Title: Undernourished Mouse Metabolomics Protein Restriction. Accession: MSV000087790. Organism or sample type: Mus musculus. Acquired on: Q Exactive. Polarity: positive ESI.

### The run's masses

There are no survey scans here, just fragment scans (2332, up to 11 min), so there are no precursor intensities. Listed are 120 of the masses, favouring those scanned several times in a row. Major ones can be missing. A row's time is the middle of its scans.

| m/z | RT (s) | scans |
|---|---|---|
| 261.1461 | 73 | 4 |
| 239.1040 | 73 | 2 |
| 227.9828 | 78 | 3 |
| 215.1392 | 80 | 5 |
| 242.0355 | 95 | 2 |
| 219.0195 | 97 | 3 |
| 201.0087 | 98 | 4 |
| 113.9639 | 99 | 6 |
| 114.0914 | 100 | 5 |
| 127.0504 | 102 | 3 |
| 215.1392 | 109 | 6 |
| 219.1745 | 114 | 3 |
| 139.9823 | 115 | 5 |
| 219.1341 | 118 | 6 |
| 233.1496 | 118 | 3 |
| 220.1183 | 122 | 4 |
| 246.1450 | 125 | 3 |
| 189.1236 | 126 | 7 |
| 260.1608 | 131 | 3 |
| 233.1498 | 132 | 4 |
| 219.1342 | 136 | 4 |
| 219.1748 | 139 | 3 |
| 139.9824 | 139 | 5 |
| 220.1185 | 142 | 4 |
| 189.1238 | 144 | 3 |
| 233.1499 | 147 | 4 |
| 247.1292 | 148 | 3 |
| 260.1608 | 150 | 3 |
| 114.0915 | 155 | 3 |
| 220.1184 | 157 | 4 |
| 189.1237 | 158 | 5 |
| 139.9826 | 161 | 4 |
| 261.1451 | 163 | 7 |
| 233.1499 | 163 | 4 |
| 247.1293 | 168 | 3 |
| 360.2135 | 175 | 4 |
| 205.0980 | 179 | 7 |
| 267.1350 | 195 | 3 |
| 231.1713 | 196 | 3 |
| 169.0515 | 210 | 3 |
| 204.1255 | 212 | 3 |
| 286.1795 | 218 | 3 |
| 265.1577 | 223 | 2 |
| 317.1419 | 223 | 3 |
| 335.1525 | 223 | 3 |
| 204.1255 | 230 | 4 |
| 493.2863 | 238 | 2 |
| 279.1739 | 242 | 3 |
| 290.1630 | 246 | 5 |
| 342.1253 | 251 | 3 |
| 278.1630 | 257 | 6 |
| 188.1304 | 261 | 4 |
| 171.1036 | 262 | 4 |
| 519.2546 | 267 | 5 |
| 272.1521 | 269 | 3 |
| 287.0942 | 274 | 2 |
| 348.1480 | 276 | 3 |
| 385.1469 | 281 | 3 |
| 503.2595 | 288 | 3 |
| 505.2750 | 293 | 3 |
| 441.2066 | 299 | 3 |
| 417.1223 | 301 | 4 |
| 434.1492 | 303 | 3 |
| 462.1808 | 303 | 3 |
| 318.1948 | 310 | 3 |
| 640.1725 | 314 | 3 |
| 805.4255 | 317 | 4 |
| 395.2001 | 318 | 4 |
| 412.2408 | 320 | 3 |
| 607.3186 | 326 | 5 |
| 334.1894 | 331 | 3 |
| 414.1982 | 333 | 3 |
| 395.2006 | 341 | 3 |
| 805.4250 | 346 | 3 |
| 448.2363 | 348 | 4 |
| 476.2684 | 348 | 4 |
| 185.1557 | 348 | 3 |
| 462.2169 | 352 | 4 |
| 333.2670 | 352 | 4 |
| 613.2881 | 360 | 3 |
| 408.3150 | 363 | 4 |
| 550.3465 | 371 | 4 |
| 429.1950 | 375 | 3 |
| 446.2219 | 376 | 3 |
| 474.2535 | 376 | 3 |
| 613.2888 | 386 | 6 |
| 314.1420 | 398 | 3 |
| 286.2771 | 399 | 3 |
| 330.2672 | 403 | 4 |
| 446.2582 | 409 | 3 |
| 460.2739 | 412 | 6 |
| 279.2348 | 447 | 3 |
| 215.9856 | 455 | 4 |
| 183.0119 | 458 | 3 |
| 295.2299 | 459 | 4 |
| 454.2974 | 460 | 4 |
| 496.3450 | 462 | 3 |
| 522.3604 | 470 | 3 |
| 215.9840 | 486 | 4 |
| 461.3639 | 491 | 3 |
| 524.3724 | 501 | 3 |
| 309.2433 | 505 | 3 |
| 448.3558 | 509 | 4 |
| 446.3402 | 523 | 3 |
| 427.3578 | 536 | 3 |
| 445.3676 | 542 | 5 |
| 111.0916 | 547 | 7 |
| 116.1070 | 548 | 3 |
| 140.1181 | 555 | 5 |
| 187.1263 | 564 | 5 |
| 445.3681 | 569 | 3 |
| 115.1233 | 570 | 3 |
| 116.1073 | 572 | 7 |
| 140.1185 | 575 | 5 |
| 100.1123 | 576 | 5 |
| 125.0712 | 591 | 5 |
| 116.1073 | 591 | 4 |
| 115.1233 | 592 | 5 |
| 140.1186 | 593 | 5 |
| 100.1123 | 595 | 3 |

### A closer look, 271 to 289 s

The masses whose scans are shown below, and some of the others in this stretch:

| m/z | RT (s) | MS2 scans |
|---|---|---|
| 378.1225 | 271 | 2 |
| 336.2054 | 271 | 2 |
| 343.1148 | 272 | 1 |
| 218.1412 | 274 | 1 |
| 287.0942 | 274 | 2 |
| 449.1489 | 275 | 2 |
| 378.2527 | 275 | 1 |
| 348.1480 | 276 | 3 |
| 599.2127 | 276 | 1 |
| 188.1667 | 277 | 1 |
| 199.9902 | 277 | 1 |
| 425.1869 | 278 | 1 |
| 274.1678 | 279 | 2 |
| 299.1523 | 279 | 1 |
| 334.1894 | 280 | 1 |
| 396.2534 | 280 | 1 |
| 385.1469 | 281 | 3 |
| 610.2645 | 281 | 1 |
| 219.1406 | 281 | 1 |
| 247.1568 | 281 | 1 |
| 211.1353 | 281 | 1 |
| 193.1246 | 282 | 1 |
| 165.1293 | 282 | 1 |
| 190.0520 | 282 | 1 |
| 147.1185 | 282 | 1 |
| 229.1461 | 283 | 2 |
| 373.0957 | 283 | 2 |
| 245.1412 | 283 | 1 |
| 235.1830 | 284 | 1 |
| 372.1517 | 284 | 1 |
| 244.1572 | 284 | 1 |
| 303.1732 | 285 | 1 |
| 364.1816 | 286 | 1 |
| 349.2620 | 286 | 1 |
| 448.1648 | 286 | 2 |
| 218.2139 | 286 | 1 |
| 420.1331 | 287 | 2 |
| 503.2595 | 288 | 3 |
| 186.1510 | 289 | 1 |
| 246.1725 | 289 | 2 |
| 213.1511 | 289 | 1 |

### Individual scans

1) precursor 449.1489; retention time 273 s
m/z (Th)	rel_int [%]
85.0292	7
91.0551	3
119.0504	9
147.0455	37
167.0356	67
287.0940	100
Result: C22H25O10+; most likely C22H24O10 as [M+H]+. No structure assigned. Class: Flavonoids. This scan alone may not settle the call.
Assigned peaks:
  85.0292: C4H5O2+
  119.0504: C8H7O+
  147.0455: C9H7O2+
  167.0356: C8H7O4+
  287.0940: C16H15O5+

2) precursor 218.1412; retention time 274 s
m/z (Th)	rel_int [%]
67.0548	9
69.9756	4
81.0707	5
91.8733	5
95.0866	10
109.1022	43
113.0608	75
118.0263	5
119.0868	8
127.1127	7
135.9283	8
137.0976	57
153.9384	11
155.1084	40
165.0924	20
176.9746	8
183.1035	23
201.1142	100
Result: C10H20NO4+; most likely C10H16O4 as [M+NH4]+. No structure assigned. This scan alone may not settle the call.
Assigned peaks:
  67.0548: C5H7+
  81.0707: C6H9+
  95.0866: C7H11+
  109.1022: C8H13+
  113.0608: C6H9O2+
  119.0868: C9H11+
  127.1127: C8H15O+
  137.0976: C9H13O+
  155.1084: C9H15O2+
  165.0924: C10H13O2+
  183.1035: C10H15O3+
  201.1142: C10H17O4+

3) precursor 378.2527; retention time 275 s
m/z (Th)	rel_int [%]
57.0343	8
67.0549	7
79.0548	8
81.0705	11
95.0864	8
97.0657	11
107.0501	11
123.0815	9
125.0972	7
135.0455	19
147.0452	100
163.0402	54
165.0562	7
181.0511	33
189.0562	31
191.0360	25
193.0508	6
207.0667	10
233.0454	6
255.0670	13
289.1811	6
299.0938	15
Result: C18H36NO7+; most likely C18H32O7 as [M+NH4]+. No structure assigned. This scan alone may not settle the call.
Assigned peaks:
  57.0343: C3H5O+
  67.0549: C5H7+
  79.0548: C6H7+
  81.0705: C6H9+
  95.0864: C7H11+
  97.0657: C6H9O+
  107.0501: C7H7O+
  123.0815: C8H11O+
  125.0972: C8H13O+
  135.0455: C8H7O2+
  147.0452: C9H7O2+
  163.0402: C9H7O3+
  165.0562: C9H9O3+
  181.0511: C9H9O4+
  189.0562: C11H9O3+
  193.0508: C10H9O4+
  207.0667: C11H11O4+
  289.1811: C18H25O3+

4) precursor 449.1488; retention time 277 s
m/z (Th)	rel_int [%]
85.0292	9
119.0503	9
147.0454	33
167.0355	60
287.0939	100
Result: C22H25O10+; most likely C22H24O10 as [M+H]+. No structure assigned. This scan alone may not settle the call.
Assigned peaks:
  85.0292: C4H5O2+
  119.0503: C8H7O+
  147.0454: C9H7O2+
  167.0355: C8H7O4+
  287.0939: C16H15O5+
Ranked candidates for C22H24O10 [M+H]+:
  0.27 Sakuranin, COc1cc2c(c(OC3OC(CO)C(O)C(O)C3O)c1)C(=O)CC(c1ccc(O)cc1)O2
  0.03 COc1cc(OC2OC(CO)C(O)C(O)C2O)cc(O)c1C(=O)C=Cc1ccc(O)cc1
  0.03 COc1cc(O)c(C(=O)C=Cc2ccc(O)cc2)c(OC2OC(CO)C(O)C(O)C2O)c1
  0.67 other

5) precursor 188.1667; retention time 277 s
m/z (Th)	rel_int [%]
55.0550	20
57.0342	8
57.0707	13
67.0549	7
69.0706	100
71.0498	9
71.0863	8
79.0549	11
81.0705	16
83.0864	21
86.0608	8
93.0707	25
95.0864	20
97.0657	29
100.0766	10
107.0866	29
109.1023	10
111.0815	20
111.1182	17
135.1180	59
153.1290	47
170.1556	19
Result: Ion formula C10H22NO2+; adduct and structure open. This scan alone may not settle the call.
Assigned peaks:
  55.0550: C4H7+
  57.0342: C3H5O+
  57.0707: C4H9+
  67.0549: C5H7+
  69.0706: C5H9+
  71.0498: C4H7O+
  71.0863: C5H11+
  79.0549: C6H7+
  81.0705: C6H9+
  83.0864: C6H11+
  93.0707: C7H9+
  95.0864: C7H11+
  97.0657: C6H9O+
  107.0866: C8H11+
  109.1023: C8H13+
  111.0815: C7H11O+
  111.1182: C8H15+
  135.1180: C10H15+
  153.1290: C10H17O+
  170.1556: C10H20NO+

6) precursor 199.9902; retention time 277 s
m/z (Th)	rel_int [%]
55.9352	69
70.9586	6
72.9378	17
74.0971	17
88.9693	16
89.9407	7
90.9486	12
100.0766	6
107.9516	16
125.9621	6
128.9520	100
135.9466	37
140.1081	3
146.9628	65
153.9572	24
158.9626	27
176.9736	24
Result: Likely inorganic or metal-containing ion.

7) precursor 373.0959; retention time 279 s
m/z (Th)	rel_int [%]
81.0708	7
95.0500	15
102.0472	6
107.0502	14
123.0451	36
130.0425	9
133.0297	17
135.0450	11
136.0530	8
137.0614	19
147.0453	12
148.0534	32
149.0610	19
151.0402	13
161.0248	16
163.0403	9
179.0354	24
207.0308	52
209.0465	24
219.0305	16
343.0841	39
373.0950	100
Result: C19H17O8+; most likely C19H16O8 as [M+H]+. No structure assigned. Class: Coumarinolignans. This scan alone may not settle the call.
Assigned peaks:
  81.0708: C6H9+
  95.0500: C6H7O+
  107.0502: C7H7O+
  123.0451: C7H7O2+
  133.0297: C8H5O2+
  135.0450: C8H7O2+
  137.0614: C8H9O2+
  147.0453: C9H7O2+
  149.0610: C9H9O2+
  151.0402: C8H7O3+
  161.0248: C9H5O3+
  163.0403: C9H7O3+
  179.0354: C9H7O4+
  207.0308: C10H7O5+
  209.0465: C10H9O5+
  219.0305: C11H7O5+
  343.0841: C18H15O7+
  373.0950: precursor
Ranked candidates for C19H16O8 [M+H]+:
  0.11 COc1c2c(cc3ccc(=O)oc13)OC(c1ccc(O)c(O)c1)C(CO)O2
  0.04 COc1cc2ccc(=O)oc2c2c1OC(c1ccc(O)c(O)c1)C(CO)O2 (in silico)
  0.03 COc1cc2ccc(=O)oc2c2c1OC(CO)C(c1ccc(O)c(O)c1)O2 (in silico)
  0.82 other

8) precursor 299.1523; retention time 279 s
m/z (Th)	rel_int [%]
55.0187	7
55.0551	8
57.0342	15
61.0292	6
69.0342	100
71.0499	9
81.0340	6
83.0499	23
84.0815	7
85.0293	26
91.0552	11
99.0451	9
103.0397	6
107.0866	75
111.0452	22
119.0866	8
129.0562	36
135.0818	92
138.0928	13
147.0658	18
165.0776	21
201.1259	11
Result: C15H23O6+; most likely C15H22O6 as [M+H]+. No structure assigned.
Assigned peaks:
  55.0187: C3H3O+
  55.0551: C4H7+
  57.0342: C3H5O+
  61.0292: C2H5O2+
  69.0342: C4H5O+
  71.0499: C4H7O+
  81.0340: C5H5O+
  83.0499: C5H7O+
  85.0293: C4H5O2+
  91.0552: C7H7+
  99.0451: C5H7O2+
  103.0397: C4H7O3+
  107.0866: C8H11+
  111.0452: C6H7O2+
  119.0866: C9H11+
  129.0562: C6H9O3+
  135.0818: C9H11O+
  147.0658: C6H11O4+
  165.0776: C6H13O5+
  201.1259: C14H17O+
Ranked candidates for C15H22O6 [M+H]+:
  0.11 Cc1ccc(C2OC(CO)C(O)C(C(O)CO)O2)cc1C
  0.89 other

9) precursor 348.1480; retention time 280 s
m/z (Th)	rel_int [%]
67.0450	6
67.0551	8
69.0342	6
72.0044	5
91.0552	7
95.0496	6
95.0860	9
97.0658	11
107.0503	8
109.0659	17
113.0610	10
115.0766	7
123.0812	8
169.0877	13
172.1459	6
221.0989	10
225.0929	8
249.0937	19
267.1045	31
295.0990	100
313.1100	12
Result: Formula candidates: C15H26NO6S+ 0.27; C18H23ClN3O2+ 0.15. Losses from the precursor: H2O + NH3 to 313.1100. By mass alone: 67.0551 C5H7+.

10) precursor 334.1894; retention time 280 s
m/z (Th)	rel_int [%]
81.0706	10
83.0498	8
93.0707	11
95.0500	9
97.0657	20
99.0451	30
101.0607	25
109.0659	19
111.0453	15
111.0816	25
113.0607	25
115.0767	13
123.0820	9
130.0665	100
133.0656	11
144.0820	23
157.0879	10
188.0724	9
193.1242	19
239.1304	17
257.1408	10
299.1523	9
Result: Formula candidates: C15H28NO7+ 0.15. By mass alone: 93.0707 C7H9+.

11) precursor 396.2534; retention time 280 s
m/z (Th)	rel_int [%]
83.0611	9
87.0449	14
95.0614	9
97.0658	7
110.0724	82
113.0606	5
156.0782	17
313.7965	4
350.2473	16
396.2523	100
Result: C20H34N3O5+; most likely C20H33N3O5 as [M+H]+. No structure assigned.
Assigned peaks:
  83.0611: C4H7N2+
  87.0449: C4H7O2+
  95.0614: C5H7N2+
  97.0658: C6H9O+
  110.0724: C5H8N3+
  113.0606: C6H9O2+
  156.0782: C6H10N3O2+
  350.2473: C19H32N3O3+
  396.2523: precursor
Ranked candidates for C20H33N3O5 [M+H]+:
  0.20 O=C(O)CCCCCCCCCCCCC(=O)NC(Cc1cnc[nH]1)C(=O)O (in silico)
  0.80 other

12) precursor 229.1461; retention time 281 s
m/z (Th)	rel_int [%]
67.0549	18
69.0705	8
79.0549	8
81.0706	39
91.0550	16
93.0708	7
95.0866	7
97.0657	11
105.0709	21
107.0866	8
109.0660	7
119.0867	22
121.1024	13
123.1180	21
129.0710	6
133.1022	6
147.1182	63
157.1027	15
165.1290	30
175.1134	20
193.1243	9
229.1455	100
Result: Ion formula C12H21O4+; adduct and structure open. This scan alone may not settle the call.
Assigned peaks:
  67.0549: C5H7+
  69.0705: C5H9+
  79.0549: C6H7+
  81.0706: C6H9+
  91.0550: C7H7+
  93.0708: C7H9+
  95.0866: C7H11+
  97.0657: C6H9O+
  105.0709: C8H9+
  107.0866: C8H11+
  109.0660: C7H9O+
  119.0867: C9H11+
  121.1024: C9H13+
  123.1180: C9H15+
  129.0710: C10H9+
  133.1022: C10H13+
  147.1182: C11H15+
  157.1027: C12H13+
  165.1290: C11H17O+
  175.1134: C12H15O+
  193.1243: C12H17O2+
  229.1455: precursor

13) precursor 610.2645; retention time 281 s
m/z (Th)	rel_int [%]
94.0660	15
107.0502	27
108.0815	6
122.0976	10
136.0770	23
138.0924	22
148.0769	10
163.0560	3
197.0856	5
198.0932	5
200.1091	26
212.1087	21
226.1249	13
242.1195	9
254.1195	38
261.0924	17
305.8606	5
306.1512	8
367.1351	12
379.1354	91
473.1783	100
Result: Formula candidates: C26H45NO13P+ 0.25; C33H40NO10+ 0.12. By mass alone: 122.0976 C8H12N+, 94.0660 C6H8N+.

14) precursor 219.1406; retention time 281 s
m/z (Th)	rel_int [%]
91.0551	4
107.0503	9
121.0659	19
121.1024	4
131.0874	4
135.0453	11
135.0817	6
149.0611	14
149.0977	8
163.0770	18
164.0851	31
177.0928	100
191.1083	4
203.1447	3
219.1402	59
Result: Ion formula probably C14H19O2+. This scan alone may not settle the call.
Assigned peaks:
  91.0551: C7H7+
  107.0503: C7H7O+
  121.0659: C8H9O+
  135.0453: C8H7O2+
  135.0817: C9H11O+
  149.0611: C9H9O2+
  149.0977: C10H13O+
  163.0770: C10H11O2+
  177.0928: C11H13O2+
  191.1083: C12H15O2+
  219.1402: precursor
Ranked candidates for C14H18O2 [M+H]+:
  0.10 2,2,7,7-tetramethyl-3,6-dihydrofuro[3,2-g][1]benzofuran, CC1(C)Cc2ccc3c(c2O1)OC(C)(C)C3
  0.04 3,8-dimethyl-2,3,4,7,8,9-hexahydropyrano[2,3-g]chromene, CC1COc2cc3c(cc2C1)OCC(C)C3
  0.03 2,2-dimethyl-7-(2-methylprop-2-enoxy)-3H-1-benzofuran, C=C(C)COc1cccc2c1OC(C)(C)C2
  0.83 other

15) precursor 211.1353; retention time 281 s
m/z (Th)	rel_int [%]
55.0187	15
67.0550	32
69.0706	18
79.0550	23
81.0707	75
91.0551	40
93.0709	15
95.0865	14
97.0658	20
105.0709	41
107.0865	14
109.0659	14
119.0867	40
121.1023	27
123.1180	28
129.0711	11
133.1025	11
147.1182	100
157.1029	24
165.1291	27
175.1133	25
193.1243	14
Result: Ion formula C12H19O3+; adduct and structure open. This scan alone may not settle the call.
Assigned peaks:
  55.0187: C3H3O+
  67.0550: C5H7+
  69.0706: C5H9+
  79.0550: C6H7+
  81.0707: C6H9+
  91.0551: C7H7+
  93.0709: C7H9+
  95.0865: C7H11+
  97.0658: C6H9O+
  105.0709: C8H9+
  107.0865: C8H11+
  109.0659: C7H9O+
  119.0867: C9H11+
  121.1023: C9H13+
  123.1180: C9H15+
  129.0711: C10H9+
  133.1025: C10H13+
  147.1182: C11H15+
  157.1029: C12H13+
  165.1291: C11H17O+
  175.1133: C12H15O+
  193.1243: C12H17O2+

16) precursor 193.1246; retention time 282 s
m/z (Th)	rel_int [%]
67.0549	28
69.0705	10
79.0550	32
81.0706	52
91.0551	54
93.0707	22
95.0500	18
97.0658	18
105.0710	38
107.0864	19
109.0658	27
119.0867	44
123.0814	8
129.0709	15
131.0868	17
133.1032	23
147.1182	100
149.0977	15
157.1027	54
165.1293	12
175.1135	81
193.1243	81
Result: Ion formula C12H17O2+; adduct and structure open. This scan alone may not settle the call.
Assigned peaks:
  67.0549: C5H7+
  69.0705: C5H9+
  79.0550: C6H7+
  81.0706: C6H9+
  91.0551: C7H7+
  93.0707: C7H9+
  95.0500: C6H7O+
  97.0658: C6H9O+
  105.0710: C8H9+
  107.0864: C8H11+
  109.0658: C7H9O+
  119.0867: C9H11+
  123.0814: C8H11O+
  129.0709: C10H9+
  131.0868: C10H11+
  133.1032: C10H13+
  147.1182: C11H15+
  149.0977: C10H13O+
  157.1027: C12H13+
  165.1293: C11H17O+
  175.1135: C12H15O+
  193.1243: precursor

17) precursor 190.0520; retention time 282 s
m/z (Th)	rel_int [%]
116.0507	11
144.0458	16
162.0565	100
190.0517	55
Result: [M+H]+ of C10H7NO3; best candidate, uncertain: Kynurenic acid, O=C(O)c1cc(=O)c2ccccc2[nH]1. This scan alone may not settle the call.
Assigned peaks:
  116.0507: C8H6N+
  144.0458: C9H6NO+
  162.0565: C9H8NO2+
  190.0517: precursor
Ranked candidates for C10H7NO3 [M+H]+:
  0.69 Kynurenic acid, O=C(O)c1cc(=O)c2ccccc2[nH]1
  0.04 8-hydroxy-2-quinolinecarboxylic acid, O=C(O)c1ccc2cccc(O)c2n1
  0.27 other

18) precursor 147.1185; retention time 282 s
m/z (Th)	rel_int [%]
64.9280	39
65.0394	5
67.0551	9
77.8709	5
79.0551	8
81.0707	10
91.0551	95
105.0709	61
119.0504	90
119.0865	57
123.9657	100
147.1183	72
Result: Ion formula C11H15+; adduct and structure open. This scan alone may not settle the call.

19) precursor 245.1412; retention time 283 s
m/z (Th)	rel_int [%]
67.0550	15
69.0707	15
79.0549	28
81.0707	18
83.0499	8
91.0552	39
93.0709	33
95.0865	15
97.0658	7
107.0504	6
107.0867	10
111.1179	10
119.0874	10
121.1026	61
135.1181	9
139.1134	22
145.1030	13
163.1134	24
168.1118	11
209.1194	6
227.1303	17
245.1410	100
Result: C12H21O5+; most likely C12H20O5 as [M+H]+. No structure assigned.
Assigned peaks:
  67.0550: C5H7+
  69.0707: C5H9+
  79.0549: C6H7+
  81.0707: C6H9+
  83.0499: C5H7O+
  91.0552: C7H7+
  93.0709: C7H9+
  95.0865: C7H11+
  97.0658: C6H9O+
  107.0504: C7H7O+
  107.0867: C8H11+
  111.1179: C8H15+
  119.0874: C9H11+
  121.1026: C9H13+
  135.1181: C10H15+
  139.1134: C9H15O+
  145.1030: C11H13+
  163.1134: C11H15O+
  209.1194: C12H17O3+
  227.1303: C12H19O4+
  245.1410: precursor
Ranked candidates for C12H20O5 [M+H]+:
  0.09 Pandangolide 1a, CC1CCCCCC(O)C(=O)C(O)CC(=O)O1
  0.05 6-[5-(carboxymethyl)oxolan-2-yl]hexanoic acid, O=C(O)CCCCCC1CCC(CC(=O)O)O1
  0.03 O=C(O)CCCCCCCC1OC(=O)CC1O
  0.83 other

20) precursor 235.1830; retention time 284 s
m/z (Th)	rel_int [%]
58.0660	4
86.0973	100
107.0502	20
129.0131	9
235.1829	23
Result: C14H23N2O+; most likely C14H22N2O as [M+H]+. No structure assigned. This scan alone may not settle the call.
Assigned peaks:
  86.0973: C5H12N+
  107.0502: C7H7O+
  235.1829: precursor

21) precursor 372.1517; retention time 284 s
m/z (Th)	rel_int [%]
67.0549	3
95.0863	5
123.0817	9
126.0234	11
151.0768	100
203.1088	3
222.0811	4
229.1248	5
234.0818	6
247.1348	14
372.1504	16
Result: C17H26NO6S+; most likely C17H25NO6S as [M+H]+. No structure assigned. Class: Benzopyrans. This scan alone may not settle the call.
Assigned peaks:
  95.0863: C7H11+
  123.0817: C8H11O+
  126.0234: C2H8NO3S+
  151.0768: C9H11O2+
  222.0811: C8H16NO4S+
  234.0818: C9H16NO4S+
  372.1504: precursor
Ranked candidates for C17H25NO6S [M+H]+:
  0.16 Cc1c(O)cc2c(c1C)OC(C)(CCC(=O)NCCS(=O)(=O)O)CC2 (in silico)
  0.84 other

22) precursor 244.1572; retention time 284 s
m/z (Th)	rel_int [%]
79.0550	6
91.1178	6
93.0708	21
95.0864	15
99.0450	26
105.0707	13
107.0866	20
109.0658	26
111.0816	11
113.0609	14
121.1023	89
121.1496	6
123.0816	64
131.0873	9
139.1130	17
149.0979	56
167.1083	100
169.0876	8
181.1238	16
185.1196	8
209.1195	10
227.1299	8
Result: C12H22NO4+; most likely C12H18O4 as [M+NH4]+. No structure assigned.
Assigned peaks:
  79.0550: C6H7+
  93.0708: C7H9+
  95.0864: C7H11+
  99.0450: C5H7O2+
  105.0707: C8H9+
  107.0866: C8H11+
  109.0658: C7H9O+
  111.0816: C7H11O+
  113.0609: C6H9O2+
  121.1023: C9H13+
  123.0816: C8H11O+
  131.0873: C10H11+
  139.1130: C9H15O+
  149.0979: C10H13O+
  167.1083: C10H15O2+
  169.0876: C9H13O3+
  181.1238: C11H17O2+
  185.1196: C10H17O3+
  209.1195: C12H17O3+
  227.1299: C12H19O4+

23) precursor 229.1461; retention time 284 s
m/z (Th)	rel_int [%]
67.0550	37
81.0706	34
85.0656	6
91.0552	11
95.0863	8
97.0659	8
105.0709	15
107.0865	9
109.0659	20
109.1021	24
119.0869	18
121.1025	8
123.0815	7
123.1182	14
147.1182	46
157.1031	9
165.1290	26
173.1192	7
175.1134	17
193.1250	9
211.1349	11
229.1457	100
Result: Probably FA 12:2;O2, C12H20O4, as [M+H]+. This scan alone may not settle the call.
Assigned peaks:
  67.0550: C5H7+
  81.0706: C6H9+
  85.0656: C5H9O+
  91.0552: C7H7+
  95.0863: C7H11+
  97.0659: C6H9O+
  105.0709: C8H9+
  107.0865: C8H11+
  109.0659: C7H9O+
  109.1021: C8H13+
  119.0869: C9H11+
  121.1025: C9H13+
  123.0815: C8H11O+
  123.1182: C9H15+
  147.1182: C11H15+
  157.1031: C12H13+
  165.1290: C11H17O+
  173.1192: C9H17O3+
  175.1134: C12H15O+
  193.1250: C12H17O2+
  211.1349: C12H19O3+
  229.1457: precursor

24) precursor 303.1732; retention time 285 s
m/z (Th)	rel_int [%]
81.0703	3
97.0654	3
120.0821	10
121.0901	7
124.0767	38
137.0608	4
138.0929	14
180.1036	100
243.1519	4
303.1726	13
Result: Ion formula probably C17H23N2O3+.
Assigned peaks:
  120.0821: C8H10N+
  124.0767: C7H10NO+
  137.0608: C8H9O2+
  138.0929: C8H12NO+
  180.1036: C10H14NO2+
  303.1726: precursor

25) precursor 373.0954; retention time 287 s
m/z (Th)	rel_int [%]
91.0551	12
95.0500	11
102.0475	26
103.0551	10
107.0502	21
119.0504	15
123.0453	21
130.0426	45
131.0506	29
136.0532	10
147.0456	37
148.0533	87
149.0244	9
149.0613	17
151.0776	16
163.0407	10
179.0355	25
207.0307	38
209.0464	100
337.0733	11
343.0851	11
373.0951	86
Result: Formula candidates: C19H17O8+ 0.54; C16H21O8S+ 0.13. If right, neutral C19H16O8, [M+H]+. Under C19H17O8+: peaks explained: 343.0851 C18H15O7+, 337.0733 C19H13O6+, 209.0464 C10H9O5+, 207.0307 C10H7O5+, 179.0355 C9H7O4+, 163.0407 C9H7O3+, 151.0776 C9H11O2+, 149.0613 C9H9O2+, 149.0244 C8H5O3+, 147.0456 C9H7O2+, 131.0506 C9H7O+, 123.0453 C7H7O2+, 119.0504 C8H7O+, 107.0502 C7H7O+, 103.0551 C8H7+, 95.0500 C6H7O+, 91.0551 C7H7+. Losses from the precursor: CH2O to 343.0851, 2 H2O to 337.0733.

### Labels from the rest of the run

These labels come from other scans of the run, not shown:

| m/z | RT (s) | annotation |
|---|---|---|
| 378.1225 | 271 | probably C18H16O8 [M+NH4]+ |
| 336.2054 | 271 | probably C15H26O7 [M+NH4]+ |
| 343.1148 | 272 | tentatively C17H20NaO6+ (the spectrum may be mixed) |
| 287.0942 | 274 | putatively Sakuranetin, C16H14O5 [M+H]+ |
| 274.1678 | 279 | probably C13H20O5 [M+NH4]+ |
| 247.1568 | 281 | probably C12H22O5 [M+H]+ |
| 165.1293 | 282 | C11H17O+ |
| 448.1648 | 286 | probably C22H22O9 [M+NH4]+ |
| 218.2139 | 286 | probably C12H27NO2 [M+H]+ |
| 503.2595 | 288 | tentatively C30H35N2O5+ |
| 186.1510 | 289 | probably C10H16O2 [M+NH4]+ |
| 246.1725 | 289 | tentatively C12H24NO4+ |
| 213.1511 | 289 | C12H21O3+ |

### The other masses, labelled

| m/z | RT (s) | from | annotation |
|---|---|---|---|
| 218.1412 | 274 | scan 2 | probably C10H16O4 [M+NH4]+ |
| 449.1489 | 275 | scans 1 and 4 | probably C22H24O10 [M+H]+ |
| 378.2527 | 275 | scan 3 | probably C18H32O7 [M+NH4]+ |
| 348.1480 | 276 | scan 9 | not assigned |
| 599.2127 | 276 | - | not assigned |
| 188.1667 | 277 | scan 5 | probably C10H22NO2+ |
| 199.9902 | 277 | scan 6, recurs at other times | probably an inorganic or metal-containing ion (perhaps background, or a peak's tail) |
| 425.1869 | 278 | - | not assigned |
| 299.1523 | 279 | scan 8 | probably C15H22O6 [M+H]+ |
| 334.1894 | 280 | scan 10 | not assigned |
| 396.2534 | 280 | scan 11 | probably C20H33N3O5 [M+H]+ |
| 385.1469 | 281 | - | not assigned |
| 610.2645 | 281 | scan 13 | not assigned |
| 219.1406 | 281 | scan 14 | tentatively C14H19O2+ |
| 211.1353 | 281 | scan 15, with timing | probably [M+H-H2O]+ of the molecule that gives 229.1461 (likely FA 12:2;O2) |
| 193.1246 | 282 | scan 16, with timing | probably [M+H-2H2O]+ of the molecule that gives 229.1461 (likely FA 12:2;O2) |
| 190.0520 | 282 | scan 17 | tentatively Kynurenic acid, C10H7NO3 [M+H]+ |
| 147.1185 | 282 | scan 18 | probably C11H15+ |
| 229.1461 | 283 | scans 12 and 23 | likely FA 12:2;O2, C12H20O4 [M+H]+ |
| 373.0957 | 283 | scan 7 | probably C19H16O8 [M+H]+ |
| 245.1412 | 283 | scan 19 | probably C12H20O5 [M+H]+ |
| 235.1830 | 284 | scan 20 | probably C14H22N2O [M+H]+ |
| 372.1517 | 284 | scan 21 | probably C17H25NO6S [M+H]+ |
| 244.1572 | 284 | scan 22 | probably C12H18O4 [M+NH4]+ |
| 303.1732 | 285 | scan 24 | tentatively C17H23N2O3+ |
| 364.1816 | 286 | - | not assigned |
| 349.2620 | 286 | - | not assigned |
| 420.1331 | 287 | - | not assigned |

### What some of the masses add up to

- At 283 s, 3 masses probably come from one molecule, likely FA 12:2;O2 (C12H20O4): 229.1461 [M+H]+, 211.1353 [M+H-H2O]+ and 193.1246 [M+H-2H2O]+.